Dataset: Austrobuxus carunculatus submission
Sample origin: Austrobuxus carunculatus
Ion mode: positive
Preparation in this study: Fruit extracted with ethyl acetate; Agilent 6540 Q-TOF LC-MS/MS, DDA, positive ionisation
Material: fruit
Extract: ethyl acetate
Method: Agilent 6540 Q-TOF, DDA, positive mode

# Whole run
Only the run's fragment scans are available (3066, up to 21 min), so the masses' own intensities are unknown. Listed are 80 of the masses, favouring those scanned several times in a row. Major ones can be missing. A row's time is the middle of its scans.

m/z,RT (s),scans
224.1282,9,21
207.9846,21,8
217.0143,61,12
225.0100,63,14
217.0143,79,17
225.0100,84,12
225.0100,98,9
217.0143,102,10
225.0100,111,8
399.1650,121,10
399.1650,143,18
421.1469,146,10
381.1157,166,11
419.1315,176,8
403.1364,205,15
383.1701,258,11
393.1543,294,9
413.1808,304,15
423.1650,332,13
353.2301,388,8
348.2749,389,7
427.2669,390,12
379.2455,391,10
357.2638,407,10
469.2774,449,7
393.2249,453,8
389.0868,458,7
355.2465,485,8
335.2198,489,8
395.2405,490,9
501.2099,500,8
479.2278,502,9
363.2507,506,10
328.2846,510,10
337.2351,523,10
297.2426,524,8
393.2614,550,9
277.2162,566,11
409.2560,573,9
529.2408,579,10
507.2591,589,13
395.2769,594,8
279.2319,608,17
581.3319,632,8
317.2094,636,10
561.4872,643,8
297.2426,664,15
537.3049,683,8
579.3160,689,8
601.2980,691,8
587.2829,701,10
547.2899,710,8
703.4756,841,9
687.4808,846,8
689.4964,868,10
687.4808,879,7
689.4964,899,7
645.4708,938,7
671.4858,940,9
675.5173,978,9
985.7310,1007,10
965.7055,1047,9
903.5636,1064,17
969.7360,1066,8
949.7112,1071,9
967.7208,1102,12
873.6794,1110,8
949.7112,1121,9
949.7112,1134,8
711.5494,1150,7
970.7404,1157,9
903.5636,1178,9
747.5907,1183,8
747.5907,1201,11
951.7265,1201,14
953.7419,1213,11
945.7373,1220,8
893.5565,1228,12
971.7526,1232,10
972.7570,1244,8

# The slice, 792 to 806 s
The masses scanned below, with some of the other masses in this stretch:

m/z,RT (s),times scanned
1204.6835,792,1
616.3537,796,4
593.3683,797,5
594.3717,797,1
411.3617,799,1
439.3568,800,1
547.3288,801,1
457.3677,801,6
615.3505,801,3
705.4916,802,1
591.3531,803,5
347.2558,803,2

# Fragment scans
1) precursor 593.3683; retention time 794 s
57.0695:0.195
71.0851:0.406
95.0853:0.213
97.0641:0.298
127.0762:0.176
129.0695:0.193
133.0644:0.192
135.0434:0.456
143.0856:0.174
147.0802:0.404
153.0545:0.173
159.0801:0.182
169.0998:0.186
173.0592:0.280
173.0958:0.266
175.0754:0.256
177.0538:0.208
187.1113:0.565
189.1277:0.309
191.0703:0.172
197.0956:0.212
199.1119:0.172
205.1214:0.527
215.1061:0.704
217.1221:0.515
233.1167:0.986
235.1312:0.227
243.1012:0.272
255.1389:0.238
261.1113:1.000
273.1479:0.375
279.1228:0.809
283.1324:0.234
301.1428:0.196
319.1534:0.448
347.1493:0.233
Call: Ion formula probably C33H53O9+.
Peak assignments:
m/z 347.1493 C19H23O6+
m/z 319.1534 C18H23O5+
m/z 301.1428 C18H21O4+
m/z 283.1324 C18H19O3+
m/z 279.1228 C15H19O5+
m/z 273.1479 C17H21O3+
m/z 261.1113 C15H17O4+
m/z 243.1012 C15H15O3+
m/z 233.1167 C14H17O3+
m/z 217.1221 C14H17O2+
m/z 215.1061 C14H15O2+
m/z 205.1214 C13H17O2+
m/z 199.1119 C14H15O+
m/z 197.0956 C14H13O+
m/z 191.0703 C11H11O3+
m/z 189.1277 C13H17O+
m/z 187.1113 C13H15O+
m/z 177.0538 C10H9O3+
m/z 175.0754 C11H11O2+
m/z 173.0958 C12H13O+
m/z 173.0592 C11H9O2+
m/z 159.0801 C11H11O+
m/z 153.0545 C8H9O3+
m/z 147.0802 C10H11O+
m/z 143.0856 C11H11+
m/z 135.0434 C8H7O2+
m/z 133.0644 C9H9O+
m/z 129.0695 C10H9+
m/z 127.0762 C7H11O2+
m/z 97.0641 C6H9O+
m/z 95.0853 C7H11+
m/z 71.0851 C5H11+
m/z 57.0695 C4H9+

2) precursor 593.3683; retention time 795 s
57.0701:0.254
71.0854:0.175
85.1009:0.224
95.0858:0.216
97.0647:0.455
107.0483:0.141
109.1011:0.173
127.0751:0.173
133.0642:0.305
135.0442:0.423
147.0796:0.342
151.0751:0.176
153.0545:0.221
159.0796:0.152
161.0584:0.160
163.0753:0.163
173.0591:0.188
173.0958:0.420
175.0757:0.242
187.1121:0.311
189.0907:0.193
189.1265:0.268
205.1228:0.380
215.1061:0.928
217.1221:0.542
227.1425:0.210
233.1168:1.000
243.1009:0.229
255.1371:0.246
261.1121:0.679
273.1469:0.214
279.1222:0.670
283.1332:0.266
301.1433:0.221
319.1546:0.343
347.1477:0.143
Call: Ion formula probably C33H53O9+.
Peak assignments:
m/z 347.1477 C19H23O6+
m/z 319.1546 C18H23O5+
m/z 301.1433 C18H21O4+
m/z 283.1332 C18H19O3+
m/z 279.1222 C15H19O5+
m/z 261.1121 C15H17O4+
m/z 255.1371 C17H19O2+
m/z 243.1009 C15H15O3+
m/z 233.1168 C14H17O3+
m/z 227.1425 C16H19O+
m/z 217.1221 C14H17O2+
m/z 215.1061 C14H15O2+
m/z 205.1228 C13H17O2+
m/z 189.1265 C13H17O+
m/z 189.0907 C12H13O2+
m/z 187.1121 C13H15O+
m/z 175.0757 C11H11O2+
m/z 173.0958 C12H13O+
m/z 173.0591 C11H9O2+
m/z 163.0753 C10H11O2+
m/z 159.0796 C11H11O+
m/z 153.0545 C8H9O3+
m/z 151.0751 C9H11O2+
m/z 147.0796 C10H11O+
m/z 135.0442 C8H7O2+
m/z 133.0642 C9H9O+
m/z 127.0751 C7H11O2+
m/z 109.1011 C8H13+
m/z 107.0483 C7H7O+
m/z 97.0647 C6H9O+
m/z 95.0858 C7H11+
m/z 85.1009 C6H13+
m/z 71.0854 C5H11+
m/z 57.0701 C4H9+

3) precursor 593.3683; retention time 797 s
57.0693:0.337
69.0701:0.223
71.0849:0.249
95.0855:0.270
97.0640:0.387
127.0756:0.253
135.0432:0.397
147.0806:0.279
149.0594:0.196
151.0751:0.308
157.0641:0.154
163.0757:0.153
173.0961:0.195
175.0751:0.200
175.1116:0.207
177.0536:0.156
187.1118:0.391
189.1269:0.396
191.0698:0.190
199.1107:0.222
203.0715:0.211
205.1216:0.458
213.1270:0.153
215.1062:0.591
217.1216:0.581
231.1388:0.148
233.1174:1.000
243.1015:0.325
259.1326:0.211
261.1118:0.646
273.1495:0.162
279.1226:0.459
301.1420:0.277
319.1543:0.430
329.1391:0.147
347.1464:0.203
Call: Ion formula probably C33H53O9+.
Peak assignments:
m/z 319.1543 C18H23O5+
m/z 301.1420 C18H21O4+
m/z 279.1226 C15H19O5+
m/z 261.1118 C15H17O4+
m/z 259.1326 C16H19O3+
m/z 243.1015 C15H15O3+
m/z 233.1174 C14H17O3+
m/z 217.1216 C14H17O2+
m/z 215.1062 C14H15O2+
m/z 213.1270 C15H17O+
m/z 205.1216 C13H17O2+
m/z 199.1107 C14H15O+
m/z 191.0698 C11H11O3+
m/z 189.1269 C13H17O+
m/z 187.1118 C13H15O+
m/z 177.0536 C10H9O3+
m/z 175.1116 C12H15O+
m/z 175.0751 C11H11O2+
m/z 173.0961 C12H13O+
m/z 163.0757 C10H11O2+
m/z 157.0641 C11H9O+
m/z 151.0751 C9H11O2+
m/z 149.0594 C9H9O2+
m/z 147.0806 C10H11O+
m/z 135.0432 C8H7O2+
m/z 127.0756 C7H11O2+
m/z 97.0640 C6H9O+
m/z 95.0855 C7H11+
m/z 71.0849 C5H11+
m/z 69.0701 C5H9+
m/z 57.0693 C4H9+

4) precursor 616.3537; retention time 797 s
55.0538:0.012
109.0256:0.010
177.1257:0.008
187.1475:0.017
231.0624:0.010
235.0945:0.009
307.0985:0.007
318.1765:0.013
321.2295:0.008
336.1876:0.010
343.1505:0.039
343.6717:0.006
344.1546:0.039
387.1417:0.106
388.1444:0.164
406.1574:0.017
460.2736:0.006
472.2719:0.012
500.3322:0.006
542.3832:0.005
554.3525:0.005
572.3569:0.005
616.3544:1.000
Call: Ion formula probably C33H52NaO9+. What was isolated is the M+1 isotope of that ion.

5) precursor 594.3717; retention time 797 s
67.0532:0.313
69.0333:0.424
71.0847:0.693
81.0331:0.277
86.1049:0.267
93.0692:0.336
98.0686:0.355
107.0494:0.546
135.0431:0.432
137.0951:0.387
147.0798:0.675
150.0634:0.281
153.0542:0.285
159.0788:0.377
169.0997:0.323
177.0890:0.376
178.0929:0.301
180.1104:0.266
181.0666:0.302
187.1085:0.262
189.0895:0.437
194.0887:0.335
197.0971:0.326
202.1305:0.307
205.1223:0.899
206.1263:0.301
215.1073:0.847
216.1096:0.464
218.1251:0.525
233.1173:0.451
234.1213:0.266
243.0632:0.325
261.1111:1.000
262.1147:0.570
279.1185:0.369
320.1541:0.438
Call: Ion formula probably C33H53O9+. What was isolated is the M+1 isotope of that ion.

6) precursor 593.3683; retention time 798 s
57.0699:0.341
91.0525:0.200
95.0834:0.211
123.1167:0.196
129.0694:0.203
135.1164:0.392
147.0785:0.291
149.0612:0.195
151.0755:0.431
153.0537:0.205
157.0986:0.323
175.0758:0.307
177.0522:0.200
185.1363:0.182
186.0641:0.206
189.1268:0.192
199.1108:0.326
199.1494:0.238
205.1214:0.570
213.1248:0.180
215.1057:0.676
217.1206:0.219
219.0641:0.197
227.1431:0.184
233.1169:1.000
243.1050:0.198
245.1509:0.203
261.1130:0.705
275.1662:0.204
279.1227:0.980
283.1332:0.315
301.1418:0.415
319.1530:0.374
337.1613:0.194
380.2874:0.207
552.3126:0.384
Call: Ion formula probably C33H53O9+.
Peak assignments:
m/z 319.1530 C18H23O5+
m/z 283.1332 C18H19O3+
m/z 279.1227 C15H19O5+
m/z 233.1169 C14H17O3+
m/z 227.1431 C16H19O+
m/z 219.0641 C12H11O4+
m/z 215.1057 C14H15O2+
m/z 205.1214 C13H17O2+
m/z 199.1108 C14H15O+
m/z 189.1268 C13H17O+
m/z 175.0758 C11H11O2+
m/z 153.0537 C8H9O3+
m/z 151.0755 C9H11O2+
m/z 135.1164 C10H15+
m/z 129.0694 C10H9+
m/z 123.1167 C9H15+
m/z 57.0699 C4H9+

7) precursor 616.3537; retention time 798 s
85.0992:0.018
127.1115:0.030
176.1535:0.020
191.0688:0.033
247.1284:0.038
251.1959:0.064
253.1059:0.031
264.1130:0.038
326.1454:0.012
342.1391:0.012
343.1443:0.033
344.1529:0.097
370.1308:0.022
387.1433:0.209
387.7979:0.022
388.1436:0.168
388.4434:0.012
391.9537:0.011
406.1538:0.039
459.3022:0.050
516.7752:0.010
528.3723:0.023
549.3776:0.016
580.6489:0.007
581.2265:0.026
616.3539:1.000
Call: Ion formula probably C33H52NaO9+. What was isolated is the M+1 isotope of that ion.

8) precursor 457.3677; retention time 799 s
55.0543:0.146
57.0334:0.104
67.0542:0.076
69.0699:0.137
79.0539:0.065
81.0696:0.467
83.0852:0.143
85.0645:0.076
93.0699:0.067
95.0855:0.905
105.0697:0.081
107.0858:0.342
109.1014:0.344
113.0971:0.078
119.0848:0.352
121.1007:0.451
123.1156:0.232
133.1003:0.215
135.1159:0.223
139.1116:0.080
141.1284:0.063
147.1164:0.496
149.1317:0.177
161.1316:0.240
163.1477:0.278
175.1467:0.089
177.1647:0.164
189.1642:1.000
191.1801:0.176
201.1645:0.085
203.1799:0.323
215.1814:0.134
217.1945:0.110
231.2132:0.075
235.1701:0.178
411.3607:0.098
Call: Ion C30H49O3+, likely [M+H]+ of C30H48O3; structure open.
Peak assignments:
m/z 411.3607 C29H47O+
m/z 217.1945 C16H25+
m/z 203.1799 C15H23+
m/z 201.1645 C15H21+
m/z 191.1801 C14H23+
m/z 189.1642 C14H21+
m/z 163.1477 C12H19+
m/z 161.1316 C12H17+
m/z 149.1317 C11H17+
m/z 147.1164 C11H15+
m/z 139.1116 C9H15O+
m/z 135.1159 C10H15+
m/z 133.1003 C10H13+
m/z 121.1007 C9H13+
m/z 119.0848 C9H11+
m/z 109.1014 C8H13+
m/z 107.0858 C8H11+
m/z 105.0697 C8H9+
m/z 95.0855 C7H11+
m/z 93.0699 C7H9+
m/z 85.0645 C5H9O+
m/z 83.0852 C6H11+
m/z 81.0696 C6H9+
m/z 79.0539 C6H7+
m/z 69.0699 C5H9+
m/z 67.0542 C5H7+
m/z 57.0334 C3H5O+
m/z 55.0543 C4H7+

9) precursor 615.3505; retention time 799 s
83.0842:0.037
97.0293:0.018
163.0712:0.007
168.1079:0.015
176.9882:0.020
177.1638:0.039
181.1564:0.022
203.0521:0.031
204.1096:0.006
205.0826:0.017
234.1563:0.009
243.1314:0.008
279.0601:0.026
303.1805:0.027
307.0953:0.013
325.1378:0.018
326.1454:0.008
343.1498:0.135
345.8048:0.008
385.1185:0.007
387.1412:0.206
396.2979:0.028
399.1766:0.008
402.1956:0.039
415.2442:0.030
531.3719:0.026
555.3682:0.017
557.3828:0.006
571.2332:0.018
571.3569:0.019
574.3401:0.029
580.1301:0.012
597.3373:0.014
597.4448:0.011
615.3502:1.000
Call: Ion formula probably C33H52NaO9+.
Peak assignments:
m/z 615.3502 C33H52NaO9+ precursor
m/z 597.3373 C33H50NaO8+
m/z 415.2442 C23H36NaO5+
m/z 396.2979 C25H41NaO2+•
m/z 387.1412 C19H24NaO7+
m/z 343.1498 C18H24NaO5+
m/z 307.0953 C19H15O4+
m/z 303.1805 C15H27O6+
m/z 205.0826 C10H14NaO3+
m/z 203.0521 C6H12NaO6+
m/z 181.1564 C10H22NaO+
m/z 177.1638 C13H21+
m/z 97.0293 C5H5O2+

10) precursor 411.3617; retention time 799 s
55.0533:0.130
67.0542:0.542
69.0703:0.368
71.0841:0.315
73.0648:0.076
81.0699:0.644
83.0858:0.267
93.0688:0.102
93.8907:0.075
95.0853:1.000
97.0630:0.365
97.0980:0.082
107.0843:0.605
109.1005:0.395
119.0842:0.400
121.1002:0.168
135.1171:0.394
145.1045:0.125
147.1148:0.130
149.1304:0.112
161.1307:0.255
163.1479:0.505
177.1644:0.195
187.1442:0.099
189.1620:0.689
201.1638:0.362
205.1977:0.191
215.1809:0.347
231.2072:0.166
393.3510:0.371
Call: Ion formula C29H47O+; adduct and structure open.
Peak assignments:
m/z 393.3510 C29H45+
m/z 201.1638 C15H21+
m/z 177.1644 C13H21+
m/z 163.1479 C12H19+
m/z 135.1171 C10H15+
m/z 121.1002 C9H13+
m/z 109.1005 C8H13+
m/z 95.0853 C7H11+
m/z 93.0688 C7H9+
m/z 83.0858 C6H11+
m/z 81.0699 C6H9+
m/z 73.0648 C4H9O+
m/z 69.0703 C5H9+
m/z 67.0542 C5H7+
m/z 55.0533 C4H7+
Structure candidates for C29H46O [M+H]+, most likely first:
4alpha-methyl-5alpha-ergosta-8,14,24(28)-trien-3beta-ol, C=C(CCC(C)C1CC=C2C3=C(CCC21C)C1(C)CCC(O)C(C)C1CC3)C(C)C 5%
4,4-Dimethylcholesta-8,14,24-trienol, CC(C)=CCCC(C)C1CC=C2C3=C(CCC21C)C1(C)CCC(O)C(C)(C)C1CC3 4%
C#CC(CCC(C)C1CCC2C3CC=C4CC(O)CCC4(C)C3CCC12C)C(C)C 3%
none of these 88%

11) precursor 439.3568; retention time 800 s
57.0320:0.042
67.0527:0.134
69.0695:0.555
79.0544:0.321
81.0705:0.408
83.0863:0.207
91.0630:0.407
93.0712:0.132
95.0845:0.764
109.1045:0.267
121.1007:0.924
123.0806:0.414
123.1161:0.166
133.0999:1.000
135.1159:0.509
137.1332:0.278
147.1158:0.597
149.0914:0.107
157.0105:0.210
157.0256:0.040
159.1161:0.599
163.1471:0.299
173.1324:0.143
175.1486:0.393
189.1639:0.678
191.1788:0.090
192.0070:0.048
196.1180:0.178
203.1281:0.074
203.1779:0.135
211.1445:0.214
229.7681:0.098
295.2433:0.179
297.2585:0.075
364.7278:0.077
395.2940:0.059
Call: Ion formula C30H47O2+; adduct and structure open.
Peak assignments:
m/z 395.2940 C27H39O2+
m/z 297.2585 C22H33+
m/z 191.1788 C14H23+
m/z 189.1639 C14H21+
m/z 175.1486 C13H19+
m/z 173.1324 C13H17+
m/z 163.1471 C12H19+
m/z 159.1161 C12H15+
m/z 147.1158 C11H15+
m/z 137.1332 C10H17+
m/z 135.1159 C10H15+
m/z 123.1161 C9H15+
m/z 123.0806 C8H11O+
m/z 121.1007 C9H13+
m/z 95.0845 C7H11+
m/z 83.0863 C6H11+
m/z 81.0705 C6H9+
m/z 79.0544 C6H7+
m/z 69.0695 C5H9+

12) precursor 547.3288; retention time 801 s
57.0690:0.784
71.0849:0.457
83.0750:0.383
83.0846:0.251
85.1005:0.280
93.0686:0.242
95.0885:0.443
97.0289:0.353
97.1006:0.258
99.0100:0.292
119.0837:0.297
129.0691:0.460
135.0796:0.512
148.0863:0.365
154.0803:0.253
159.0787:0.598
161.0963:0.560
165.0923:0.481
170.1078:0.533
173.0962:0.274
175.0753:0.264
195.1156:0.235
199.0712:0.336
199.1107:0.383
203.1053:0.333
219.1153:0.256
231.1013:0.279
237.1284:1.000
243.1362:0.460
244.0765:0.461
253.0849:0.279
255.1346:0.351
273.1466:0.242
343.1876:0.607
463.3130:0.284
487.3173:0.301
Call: Small ions: 148.0863 C8H10N3+, 129.0691 C10H9+, 97.1006 C7H13+, 97.0289 C5H5O2+, 85.1005 C6H13+, 71.0849 C5H11+.

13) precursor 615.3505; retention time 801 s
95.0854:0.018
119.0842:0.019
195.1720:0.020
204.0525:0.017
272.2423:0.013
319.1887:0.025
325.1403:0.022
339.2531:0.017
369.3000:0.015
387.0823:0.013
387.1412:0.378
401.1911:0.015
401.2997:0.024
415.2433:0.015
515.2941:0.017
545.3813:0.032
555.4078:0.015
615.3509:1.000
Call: Ion formula probably C33H52NaO9+.
Peak assignments:
m/z 615.3509 C33H52NaO9+ precursor
m/z 387.1412 C19H24NaO7+
m/z 339.2531 C20H35O4+
m/z 325.1403 C18H22NaO4+
m/z 319.1887 C17H28NaO4+
m/z 195.1720 C11H24NaO+
m/z 95.0854 C7H11+
Structure candidates for C33H52O9 [M+Na]+, most likely first:
CC=C(C)C(=O)OC1C(OC2OC(C)C(OC(C)=O)C(O)C2O)CC2(C)C(CCC(C)=CCO)C(C)=CCC2C1(C)C 10%
CC=C(C)C(=O)OC1C(OC2OC(C)C(O)C(OC(C)=O)C2O)CC2(C)C(CCC(C)=CCO)C(C)=CCC2C1(C)C 4%
CC=C(C)C(=O)OC1C(OC2OC(C)C(O)C(O)C2O)CC2(C)C(CCC(C)=CCOC(C)=O)C(C)=CCC2C1(C)C 3%
none of these 83%

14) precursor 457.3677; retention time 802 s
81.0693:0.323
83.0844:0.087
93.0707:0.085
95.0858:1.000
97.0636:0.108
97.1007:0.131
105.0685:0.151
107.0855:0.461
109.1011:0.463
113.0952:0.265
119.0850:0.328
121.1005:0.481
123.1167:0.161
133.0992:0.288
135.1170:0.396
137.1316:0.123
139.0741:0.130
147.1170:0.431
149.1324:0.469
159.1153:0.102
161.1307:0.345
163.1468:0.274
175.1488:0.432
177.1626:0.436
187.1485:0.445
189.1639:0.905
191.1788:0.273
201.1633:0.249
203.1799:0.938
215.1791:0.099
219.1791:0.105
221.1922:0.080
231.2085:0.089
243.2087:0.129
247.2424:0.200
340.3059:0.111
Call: Ion C30H49O3+, likely [M+H]+ of C30H48O3; structure open.
Peak assignments:
m/z 247.2424 C18H31+
m/z 215.1791 C16H23+
m/z 203.1799 C15H23+
m/z 201.1633 C15H21+
m/z 191.1788 C14H23+
m/z 189.1639 C14H21+
m/z 187.1485 C14H19+
m/z 177.1626 C13H21+
m/z 175.1488 C13H19+
m/z 149.1324 C11H17+
m/z 147.1170 C11H15+
m/z 137.1316 C10H17+
m/z 135.1170 C10H15+
m/z 123.1167 C9H15+
m/z 121.1005 C9H13+
m/z 119.0850 C9H11+
m/z 113.0952 C7H13O+
m/z 109.1011 C8H13+
m/z 107.0855 C8H11+
m/z 97.1007 C7H13+
m/z 95.0858 C7H11+
m/z 93.0707 C7H9+
m/z 81.0693 C6H9+

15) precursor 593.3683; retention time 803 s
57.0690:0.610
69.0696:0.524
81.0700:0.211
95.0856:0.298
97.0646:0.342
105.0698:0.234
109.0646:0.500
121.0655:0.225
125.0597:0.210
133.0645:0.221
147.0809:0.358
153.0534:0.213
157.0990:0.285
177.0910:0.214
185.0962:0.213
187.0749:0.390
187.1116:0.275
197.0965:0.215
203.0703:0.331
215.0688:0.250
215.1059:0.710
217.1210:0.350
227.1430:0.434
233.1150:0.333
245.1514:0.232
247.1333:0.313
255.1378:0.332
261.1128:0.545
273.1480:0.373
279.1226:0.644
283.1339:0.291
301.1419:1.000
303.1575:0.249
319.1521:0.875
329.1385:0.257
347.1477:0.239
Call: Ion formula probably C33H53O9+.
Peak assignments:
m/z 347.1477 C19H23O6+
m/z 303.1575 C18H23O4+
m/z 301.1419 C18H21O4+
m/z 279.1226 C15H19O5+
m/z 273.1480 C17H21O3+
m/z 261.1128 C15H17O4+
m/z 255.1378 C17H19O2+
m/z 247.1333 C15H19O3+
m/z 227.1430 C16H19O+
m/z 215.1059 C14H15O2+
m/z 203.0703 C12H11O3+
m/z 197.0965 C14H13O+
m/z 187.1116 C13H15O+
m/z 187.0749 C12H11O2+
m/z 185.0962 C13H13O+
m/z 177.0910 C11H13O2+
m/z 147.0809 C10H11O+
m/z 133.0645 C9H9O+
m/z 125.0597 C7H9O2+
m/z 121.0655 C8H9O+
m/z 109.0646 C7H9O+
m/z 105.0698 C8H9+
m/z 97.0646 C6H9O+
m/z 95.0856 C7H11+
m/z 81.0700 C6H9+
m/z 69.0696 C5H9+
m/z 57.0690 C4H9+

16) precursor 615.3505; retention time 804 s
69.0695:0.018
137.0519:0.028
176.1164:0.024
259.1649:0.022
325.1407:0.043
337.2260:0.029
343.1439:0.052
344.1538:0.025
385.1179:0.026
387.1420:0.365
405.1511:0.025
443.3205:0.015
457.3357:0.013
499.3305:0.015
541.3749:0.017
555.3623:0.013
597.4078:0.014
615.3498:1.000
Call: Ion formula probably C33H52NaO9+. This scan alone may not settle the call.
Peak assignments:
m/z 615.3498 C33H52NaO9+ precursor
m/z 405.1511 C19H26NaO8+
m/z 387.1420 C19H24NaO7+
m/z 325.1407 C18H22NaO4+
m/z 69.0695 C5H9+
Structure candidates for C33H52O9 [M+Na]+, most likely first:
CC=C(C)C(=O)OC1C(OC2OC(C)C(OC(C)=O)C(O)C2O)CC2(C)C(CCC(C)=CCO)C(C)=CCC2C1(C)C 7%
CC=C(C)C(=O)OC1C(OC2OC(C)C(O)C(OC(C)=O)C2O)CC2(C)C(CCC(C)=CCO)C(C)=CCC2C1(C)C 3%
none of these 90%

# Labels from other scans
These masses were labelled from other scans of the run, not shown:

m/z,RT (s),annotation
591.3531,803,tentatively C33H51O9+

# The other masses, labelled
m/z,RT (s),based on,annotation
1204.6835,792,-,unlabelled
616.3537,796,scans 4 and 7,perhaps an isotope peak of C33H52NaO9+
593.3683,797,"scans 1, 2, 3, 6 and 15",tentatively C33H53O9+
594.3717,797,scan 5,perhaps an isotope peak of C33H53O9+
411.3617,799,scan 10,C29H47O+
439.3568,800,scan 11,C30H47O2+
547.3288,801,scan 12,unlabelled
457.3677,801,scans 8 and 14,probably C30H48O3 [M+H]+
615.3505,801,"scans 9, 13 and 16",tentatively C33H52NaO9+
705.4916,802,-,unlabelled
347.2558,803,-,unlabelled